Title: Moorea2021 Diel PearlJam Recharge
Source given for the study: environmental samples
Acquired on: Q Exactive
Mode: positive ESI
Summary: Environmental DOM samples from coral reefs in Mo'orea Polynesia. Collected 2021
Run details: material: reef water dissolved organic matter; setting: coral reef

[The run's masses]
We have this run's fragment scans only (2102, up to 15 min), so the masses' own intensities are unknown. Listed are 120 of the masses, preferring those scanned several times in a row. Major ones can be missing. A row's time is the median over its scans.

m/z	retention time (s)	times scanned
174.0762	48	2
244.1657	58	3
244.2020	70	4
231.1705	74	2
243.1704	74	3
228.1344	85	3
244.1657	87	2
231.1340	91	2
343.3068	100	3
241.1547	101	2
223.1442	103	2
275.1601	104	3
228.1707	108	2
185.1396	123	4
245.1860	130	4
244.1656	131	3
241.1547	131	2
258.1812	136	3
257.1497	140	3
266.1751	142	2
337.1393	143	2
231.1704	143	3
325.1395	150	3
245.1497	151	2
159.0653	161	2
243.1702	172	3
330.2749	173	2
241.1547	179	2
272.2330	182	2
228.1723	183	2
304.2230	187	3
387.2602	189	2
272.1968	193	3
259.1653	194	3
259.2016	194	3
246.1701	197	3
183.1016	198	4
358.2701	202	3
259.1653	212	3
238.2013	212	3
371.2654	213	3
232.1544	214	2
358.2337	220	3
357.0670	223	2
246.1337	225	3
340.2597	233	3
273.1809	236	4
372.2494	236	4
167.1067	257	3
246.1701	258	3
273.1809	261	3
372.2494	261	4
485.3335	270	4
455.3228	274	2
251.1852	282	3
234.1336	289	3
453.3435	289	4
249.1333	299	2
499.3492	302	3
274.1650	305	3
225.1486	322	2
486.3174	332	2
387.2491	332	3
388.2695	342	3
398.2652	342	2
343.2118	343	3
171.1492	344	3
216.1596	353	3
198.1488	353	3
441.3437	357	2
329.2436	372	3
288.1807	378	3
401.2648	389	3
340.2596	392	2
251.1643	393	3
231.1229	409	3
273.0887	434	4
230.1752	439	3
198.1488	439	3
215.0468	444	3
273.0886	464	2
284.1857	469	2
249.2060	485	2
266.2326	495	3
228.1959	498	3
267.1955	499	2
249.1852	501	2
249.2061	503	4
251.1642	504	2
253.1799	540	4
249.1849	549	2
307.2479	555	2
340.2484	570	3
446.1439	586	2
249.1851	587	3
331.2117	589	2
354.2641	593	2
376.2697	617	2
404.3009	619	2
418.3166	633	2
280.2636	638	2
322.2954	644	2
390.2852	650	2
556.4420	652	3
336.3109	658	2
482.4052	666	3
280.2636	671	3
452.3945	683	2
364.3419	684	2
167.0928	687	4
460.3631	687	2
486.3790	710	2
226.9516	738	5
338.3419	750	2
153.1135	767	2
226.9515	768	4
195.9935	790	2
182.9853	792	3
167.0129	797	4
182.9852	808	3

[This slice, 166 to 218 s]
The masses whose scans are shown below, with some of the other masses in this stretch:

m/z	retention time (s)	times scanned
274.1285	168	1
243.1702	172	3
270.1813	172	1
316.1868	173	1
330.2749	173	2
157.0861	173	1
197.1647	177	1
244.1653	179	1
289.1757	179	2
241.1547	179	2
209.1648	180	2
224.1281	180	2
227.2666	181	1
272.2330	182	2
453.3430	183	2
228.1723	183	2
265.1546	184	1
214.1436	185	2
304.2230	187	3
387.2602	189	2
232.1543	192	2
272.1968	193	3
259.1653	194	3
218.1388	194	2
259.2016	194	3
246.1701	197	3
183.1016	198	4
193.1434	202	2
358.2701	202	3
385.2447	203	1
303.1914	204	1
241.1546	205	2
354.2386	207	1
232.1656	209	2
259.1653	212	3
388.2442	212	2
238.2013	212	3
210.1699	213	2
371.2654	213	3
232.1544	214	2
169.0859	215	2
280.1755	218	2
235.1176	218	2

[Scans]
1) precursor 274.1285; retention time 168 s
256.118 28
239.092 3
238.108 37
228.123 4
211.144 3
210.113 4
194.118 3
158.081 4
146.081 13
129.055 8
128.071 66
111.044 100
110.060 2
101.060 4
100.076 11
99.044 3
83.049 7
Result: Likely formula C12H19NO6 ([M+H]+, ion C12H20NO6+).
Peaks: 256.118 C12H18NO5+; 238.108 C12H16NO4+; 210.113 C11H16NO3+; 146.081 C6H12NO3+; 129.055 C6H9O3+; 128.071 C6H10NO2+; 111.044 C6H7O2+; 101.060 C5H9O2+; 100.076 C5H10NO+; 83.049 C5H7O+

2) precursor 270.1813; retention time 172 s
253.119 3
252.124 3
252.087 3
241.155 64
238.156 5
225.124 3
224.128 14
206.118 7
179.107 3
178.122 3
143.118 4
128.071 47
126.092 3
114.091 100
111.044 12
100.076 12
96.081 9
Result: The ion is C13H24N3O3+. This ion alone may not settle the call.
Peaks: 241.155 C12H21N2O3+; 238.156 C12H20N3O2+; 224.128 C12H18NO3+; 206.118 C12H16NO2+; 128.071 C6H10NO2+; 114.091 C6H12NO+; 111.044 C6H7O2+; 100.076 C5H10NO+; 96.081 C6H10N+

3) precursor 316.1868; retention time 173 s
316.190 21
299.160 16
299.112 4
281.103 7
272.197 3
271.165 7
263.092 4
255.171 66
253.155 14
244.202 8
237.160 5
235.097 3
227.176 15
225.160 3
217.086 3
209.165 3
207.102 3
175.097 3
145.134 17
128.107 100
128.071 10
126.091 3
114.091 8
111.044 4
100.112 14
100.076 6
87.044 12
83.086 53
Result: The ion is C14H26N3O5+. Likely class: Carboxylic acids and derivatives.
Peaks: 316.190 C14H26N3O5+ precursor; 299.160 C14H23N2O5+; 271.165 C13H23N2O4+; 255.171 C13H23N2O3+; 253.155 C13H21N2O3+; 244.202 C12H26N3O2+; 237.160 C13H21N2O2+; 227.176 C12H23N2O2+; 145.134 C7H17N2O+; 128.107 C7H14NO+; 128.071 C6H10NO2+; 114.091 C6H12NO+; 111.044 C6H7O2+; 100.112 C6H14N+; 100.076 C5H10NO+; 87.044 C4H7O2+; 83.086 C6H11+

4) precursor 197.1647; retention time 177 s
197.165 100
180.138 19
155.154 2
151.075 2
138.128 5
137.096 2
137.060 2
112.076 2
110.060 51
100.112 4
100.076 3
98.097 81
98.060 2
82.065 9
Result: The ion is C11H21N2O+.
Peaks: 197.165 C11H21N2O+ precursor; 180.138 C11H18NO+; 138.128 C9H16N+; 110.060 C6H8NO+; 100.112 C6H14N+; 98.097 C6H12N+; 82.065 C5H8N+

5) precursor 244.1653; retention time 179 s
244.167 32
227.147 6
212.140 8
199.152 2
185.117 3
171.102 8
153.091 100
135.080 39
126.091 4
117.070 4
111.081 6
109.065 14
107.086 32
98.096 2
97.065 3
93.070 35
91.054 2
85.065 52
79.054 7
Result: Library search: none. Formula candidates: C11H22N3O3+, score 0.50. By mass alone: 171.102 C9H15O3+, 135.080 C9H11O+, 111.081 C7H11O+, 109.065 C7H9O+, 107.086 C8H11+, 93.070 C7H9+, 85.065 C5H9O+, 79.054 C6H7+.

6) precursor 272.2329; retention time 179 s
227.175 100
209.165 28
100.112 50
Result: Best ion formula, uncertain: C14H30N3O2+. A better scan would help confirm this.
Peaks: 227.175 C12H23N2O2+; 209.165 C12H21N2O+; 100.112 C6H14N+

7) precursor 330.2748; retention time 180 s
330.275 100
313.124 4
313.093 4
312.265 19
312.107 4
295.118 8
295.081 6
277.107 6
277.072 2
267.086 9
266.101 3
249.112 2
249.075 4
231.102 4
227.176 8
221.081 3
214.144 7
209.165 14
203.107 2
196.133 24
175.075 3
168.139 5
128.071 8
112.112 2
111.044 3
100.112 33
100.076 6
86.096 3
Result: Likely formula C17H35N3O3 ([M+H]+, ion C17H36N3O3+).
Peaks: 330.275 C17H36N3O3+ precursor; 312.265 C17H34N3O2+; 227.176 C12H23N2O2+; 214.144 C11H20NO3+; 175.075 C11H11O2+; 168.139 C10H18NO+; 128.071 C6H10NO2+; 112.112 C7H14N+; 111.044 C6H7O2+; 100.112 C6H14N+; 100.076 C5H10NO+; 86.096 C5H12N+

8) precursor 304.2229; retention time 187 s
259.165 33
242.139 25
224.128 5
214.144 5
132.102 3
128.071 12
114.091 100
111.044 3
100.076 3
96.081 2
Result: Best ion formula, uncertain: C14H30N3O4+.
Peaks: 259.165 C12H23N2O4+; 214.144 C11H20NO3+; 128.071 C6H10NO2+; 114.091 C6H12NO+

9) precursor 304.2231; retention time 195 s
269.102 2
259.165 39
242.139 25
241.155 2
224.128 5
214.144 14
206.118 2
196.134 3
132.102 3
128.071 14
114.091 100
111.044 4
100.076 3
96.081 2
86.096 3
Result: Best ion formula, uncertain: C14H30N3O4+.
Peaks: 259.165 C12H23N2O4+; 214.144 C11H20NO3+; 128.071 C6H10NO2+; 114.091 C6H12NO+; 111.044 C6H7O2+

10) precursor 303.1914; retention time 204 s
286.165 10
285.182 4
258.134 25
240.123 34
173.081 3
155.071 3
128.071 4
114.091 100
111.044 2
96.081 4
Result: The ion is C14H27N2O5+.
Peaks: 286.165 C14H24NO5+; 258.134 C12H20NO5+; 240.123 C12H18NO4+; 114.091 C6H12NO+

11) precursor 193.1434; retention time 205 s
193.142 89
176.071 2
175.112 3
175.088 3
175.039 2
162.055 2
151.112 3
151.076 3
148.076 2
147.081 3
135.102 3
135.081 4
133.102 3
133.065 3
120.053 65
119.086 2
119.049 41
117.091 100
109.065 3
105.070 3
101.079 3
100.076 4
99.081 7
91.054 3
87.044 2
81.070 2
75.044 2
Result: Likely formula C9H20O4 ([M+H]+, ion C9H21O4+).

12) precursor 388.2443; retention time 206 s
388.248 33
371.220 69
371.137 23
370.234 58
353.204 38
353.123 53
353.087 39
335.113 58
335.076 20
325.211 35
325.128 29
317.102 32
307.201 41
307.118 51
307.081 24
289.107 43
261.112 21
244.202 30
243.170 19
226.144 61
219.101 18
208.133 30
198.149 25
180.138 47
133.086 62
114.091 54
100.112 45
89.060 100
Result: Best ion formula, uncertain: C18H34N3O6+.

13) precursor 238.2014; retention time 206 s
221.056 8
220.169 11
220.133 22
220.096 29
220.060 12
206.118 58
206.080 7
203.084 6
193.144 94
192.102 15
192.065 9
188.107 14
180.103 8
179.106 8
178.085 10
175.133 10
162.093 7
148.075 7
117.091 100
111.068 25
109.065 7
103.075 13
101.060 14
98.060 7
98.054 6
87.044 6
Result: Likely formula C11H24O4 ([M+NH4]+, ion C11H28NO4+). A better scan would help confirm this.
Peaks: 193.144 C9H21O4+; 175.133 C9H19O3+; 117.091 C6H13O2+; 109.065 C7H9O+; 103.075 C5H11O2+; 101.060 C5H9O2+; 87.044 C4H7O2+

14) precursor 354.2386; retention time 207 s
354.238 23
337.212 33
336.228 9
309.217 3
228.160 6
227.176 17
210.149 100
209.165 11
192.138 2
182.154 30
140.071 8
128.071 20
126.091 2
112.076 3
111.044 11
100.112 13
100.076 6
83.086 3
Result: The ion is C18H32N3O4+.
Peaks: 354.238 C18H32N3O4+ precursor; 337.212 C18H29N2O4+; 336.228 C18H30N3O3+; 228.160 C12H22NO3+; 227.176 C12H23N2O2+; 210.149 C12H20NO2+; 209.165 C12H21N2O+; 182.154 C11H20NO+; 140.071 C7H10NO2+; 128.071 C6H10NO2+; 111.044 C6H7O2+; 100.112 C6H14N+; 100.076 C5H10NO+

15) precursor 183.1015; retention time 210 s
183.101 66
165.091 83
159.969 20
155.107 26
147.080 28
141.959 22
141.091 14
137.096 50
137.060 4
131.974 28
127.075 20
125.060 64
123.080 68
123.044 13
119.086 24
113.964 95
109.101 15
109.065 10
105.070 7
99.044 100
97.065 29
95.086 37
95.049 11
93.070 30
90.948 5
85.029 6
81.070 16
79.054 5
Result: Likely formula C10H14O3 ([M+H]+, ion C10H15O3+).
Peaks: 183.101 C10H15O3+ precursor; 165.091 C10H13O2+; 155.107 C9H15O2+; 147.080 C10H11O+; 141.091 C8H13O2+; 137.096 C9H13O+; 137.060 C8H9O2+; 127.075 C7H11O2+; 125.060 C7H9O2+; 123.080 C8H11O+; 123.044 C7H7O2+; 119.086 C9H11+; 109.101 C8H13+; 109.065 C7H9O+; 105.070 C8H9+; 99.044 C5H7O2+; 97.065 C6H9O+; 95.086 C7H11+; 95.049 C6H7O+; 93.070 C7H9+; 85.029 C4H5O2+; 81.070 C6H9+; 79.054 C6H7+

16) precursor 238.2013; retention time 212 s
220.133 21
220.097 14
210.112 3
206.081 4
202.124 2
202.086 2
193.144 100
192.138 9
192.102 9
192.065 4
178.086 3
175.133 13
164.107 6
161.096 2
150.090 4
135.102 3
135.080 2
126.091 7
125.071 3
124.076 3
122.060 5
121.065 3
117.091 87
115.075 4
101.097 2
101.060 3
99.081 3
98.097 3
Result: Best ion formula, uncertain: C11H28NO4+. Likely class: Organooxygen compounds.
Peaks: 193.144 C9H21O4+; 175.133 C9H19O3+; 117.091 C6H13O2+; 115.075 C6H11O2+
Candidates for C11H24O4 [M+NH4]+, with the chance of each: 1-[1-(1-ethoxypropan-2-yloxy)propan-2-yloxy]propan-2-ol, CCOCC(C)OCC(C)OCC(C)O, p=0.12; 3-[3-(3-ethoxypropoxy)propoxy]propan-1-ol, CCOCCCOCCCOCCCO, p=0.05; other, p=0.83

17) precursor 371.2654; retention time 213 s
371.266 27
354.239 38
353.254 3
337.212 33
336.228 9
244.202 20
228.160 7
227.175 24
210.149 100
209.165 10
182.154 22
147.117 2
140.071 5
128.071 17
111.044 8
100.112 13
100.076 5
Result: [M+H]+ of C18H34N4O4, probably N'-[6-[(6-amino-6-oxohexanoyl)amino]hexyl]hexanediamide, NC(=O)CCCCC(=O)NCCCCCCNC(=O)CCCCC(N)=O.
Peaks: 371.266 C18H35N4O4+ precursor; 354.239 C18H32N3O4+; 336.228 C18H30N3O3+; 244.202 C12H26N3O2+; 228.160 C12H22NO3+; 227.175 C12H23N2O2+; 210.149 C12H20NO2+; 209.165 C12H21N2O+; 182.154 C11H20NO+; 140.071 C7H10NO2+; 128.071 C6H10NO2+; 111.044 C6H7O2+; 100.112 C6H14N+; 100.076 C5H10NO+
Candidates for C18H34N4O4 [M+H]+, with the chance of each: N'-[6-[(6-amino-6-oxohexanoyl)amino]hexyl]hexanediamide, NC(=O)CCCCC(=O)NCCCCCCNC(=O)CCCCC(N)=O, p=0.76; other, p=0.24

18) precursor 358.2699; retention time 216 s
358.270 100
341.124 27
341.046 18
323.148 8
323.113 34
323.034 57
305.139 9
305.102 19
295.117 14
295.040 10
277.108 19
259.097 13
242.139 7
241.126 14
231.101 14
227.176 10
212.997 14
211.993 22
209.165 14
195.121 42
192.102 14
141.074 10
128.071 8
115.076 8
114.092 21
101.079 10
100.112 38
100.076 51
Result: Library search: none. No formula scored well. By mass alone: 128.071 C6H10NO2+, 115.076 C6H11O2+, 114.092 C6H12NO+, 100.112 C6H14N+, 100.076 C5H10NO+.

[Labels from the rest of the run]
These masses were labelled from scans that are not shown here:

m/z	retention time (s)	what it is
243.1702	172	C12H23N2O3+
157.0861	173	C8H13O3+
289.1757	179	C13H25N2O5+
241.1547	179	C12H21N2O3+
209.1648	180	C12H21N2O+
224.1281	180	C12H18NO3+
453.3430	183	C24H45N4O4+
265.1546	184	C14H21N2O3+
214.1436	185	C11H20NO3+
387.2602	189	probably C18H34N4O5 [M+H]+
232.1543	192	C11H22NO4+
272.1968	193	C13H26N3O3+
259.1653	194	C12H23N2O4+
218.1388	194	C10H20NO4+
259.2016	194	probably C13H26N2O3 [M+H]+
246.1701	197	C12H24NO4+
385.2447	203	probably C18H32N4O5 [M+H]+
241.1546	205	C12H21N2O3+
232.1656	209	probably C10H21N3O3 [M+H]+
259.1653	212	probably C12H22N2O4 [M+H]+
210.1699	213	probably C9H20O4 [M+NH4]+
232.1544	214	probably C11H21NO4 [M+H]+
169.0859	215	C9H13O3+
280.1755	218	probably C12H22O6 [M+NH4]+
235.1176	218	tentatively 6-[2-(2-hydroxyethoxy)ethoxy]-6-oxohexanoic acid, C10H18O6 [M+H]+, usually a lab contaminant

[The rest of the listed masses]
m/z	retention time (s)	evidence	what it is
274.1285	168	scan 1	probably C12H19NO6 [M+H]+
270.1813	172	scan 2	probably C13H24N3O3+
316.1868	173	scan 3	C14H26N3O5+
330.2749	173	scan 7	probably C17H35N3O3 [M+H]+
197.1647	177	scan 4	C11H21N2O+
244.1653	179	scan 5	unknown
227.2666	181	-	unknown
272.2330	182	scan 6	tentatively C14H30N3O2+
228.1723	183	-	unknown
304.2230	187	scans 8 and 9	tentatively C14H30N3O4+
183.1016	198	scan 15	probably C10H14O3 [M+H]+
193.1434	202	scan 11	probably C9H20O4 [M+H]+
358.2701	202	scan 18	unknown
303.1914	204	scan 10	C14H27N2O5+
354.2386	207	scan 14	C18H32N3O4+
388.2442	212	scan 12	tentatively C18H34N3O6+
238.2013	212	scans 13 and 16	probably C11H24O4 [M+NH4]+
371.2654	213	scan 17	likely N'-[6-[(6-amino-6-oxohexanoyl)amino]hexyl]hexanediamide, C18H34N4O4 [M+H]+, usually a lab contaminant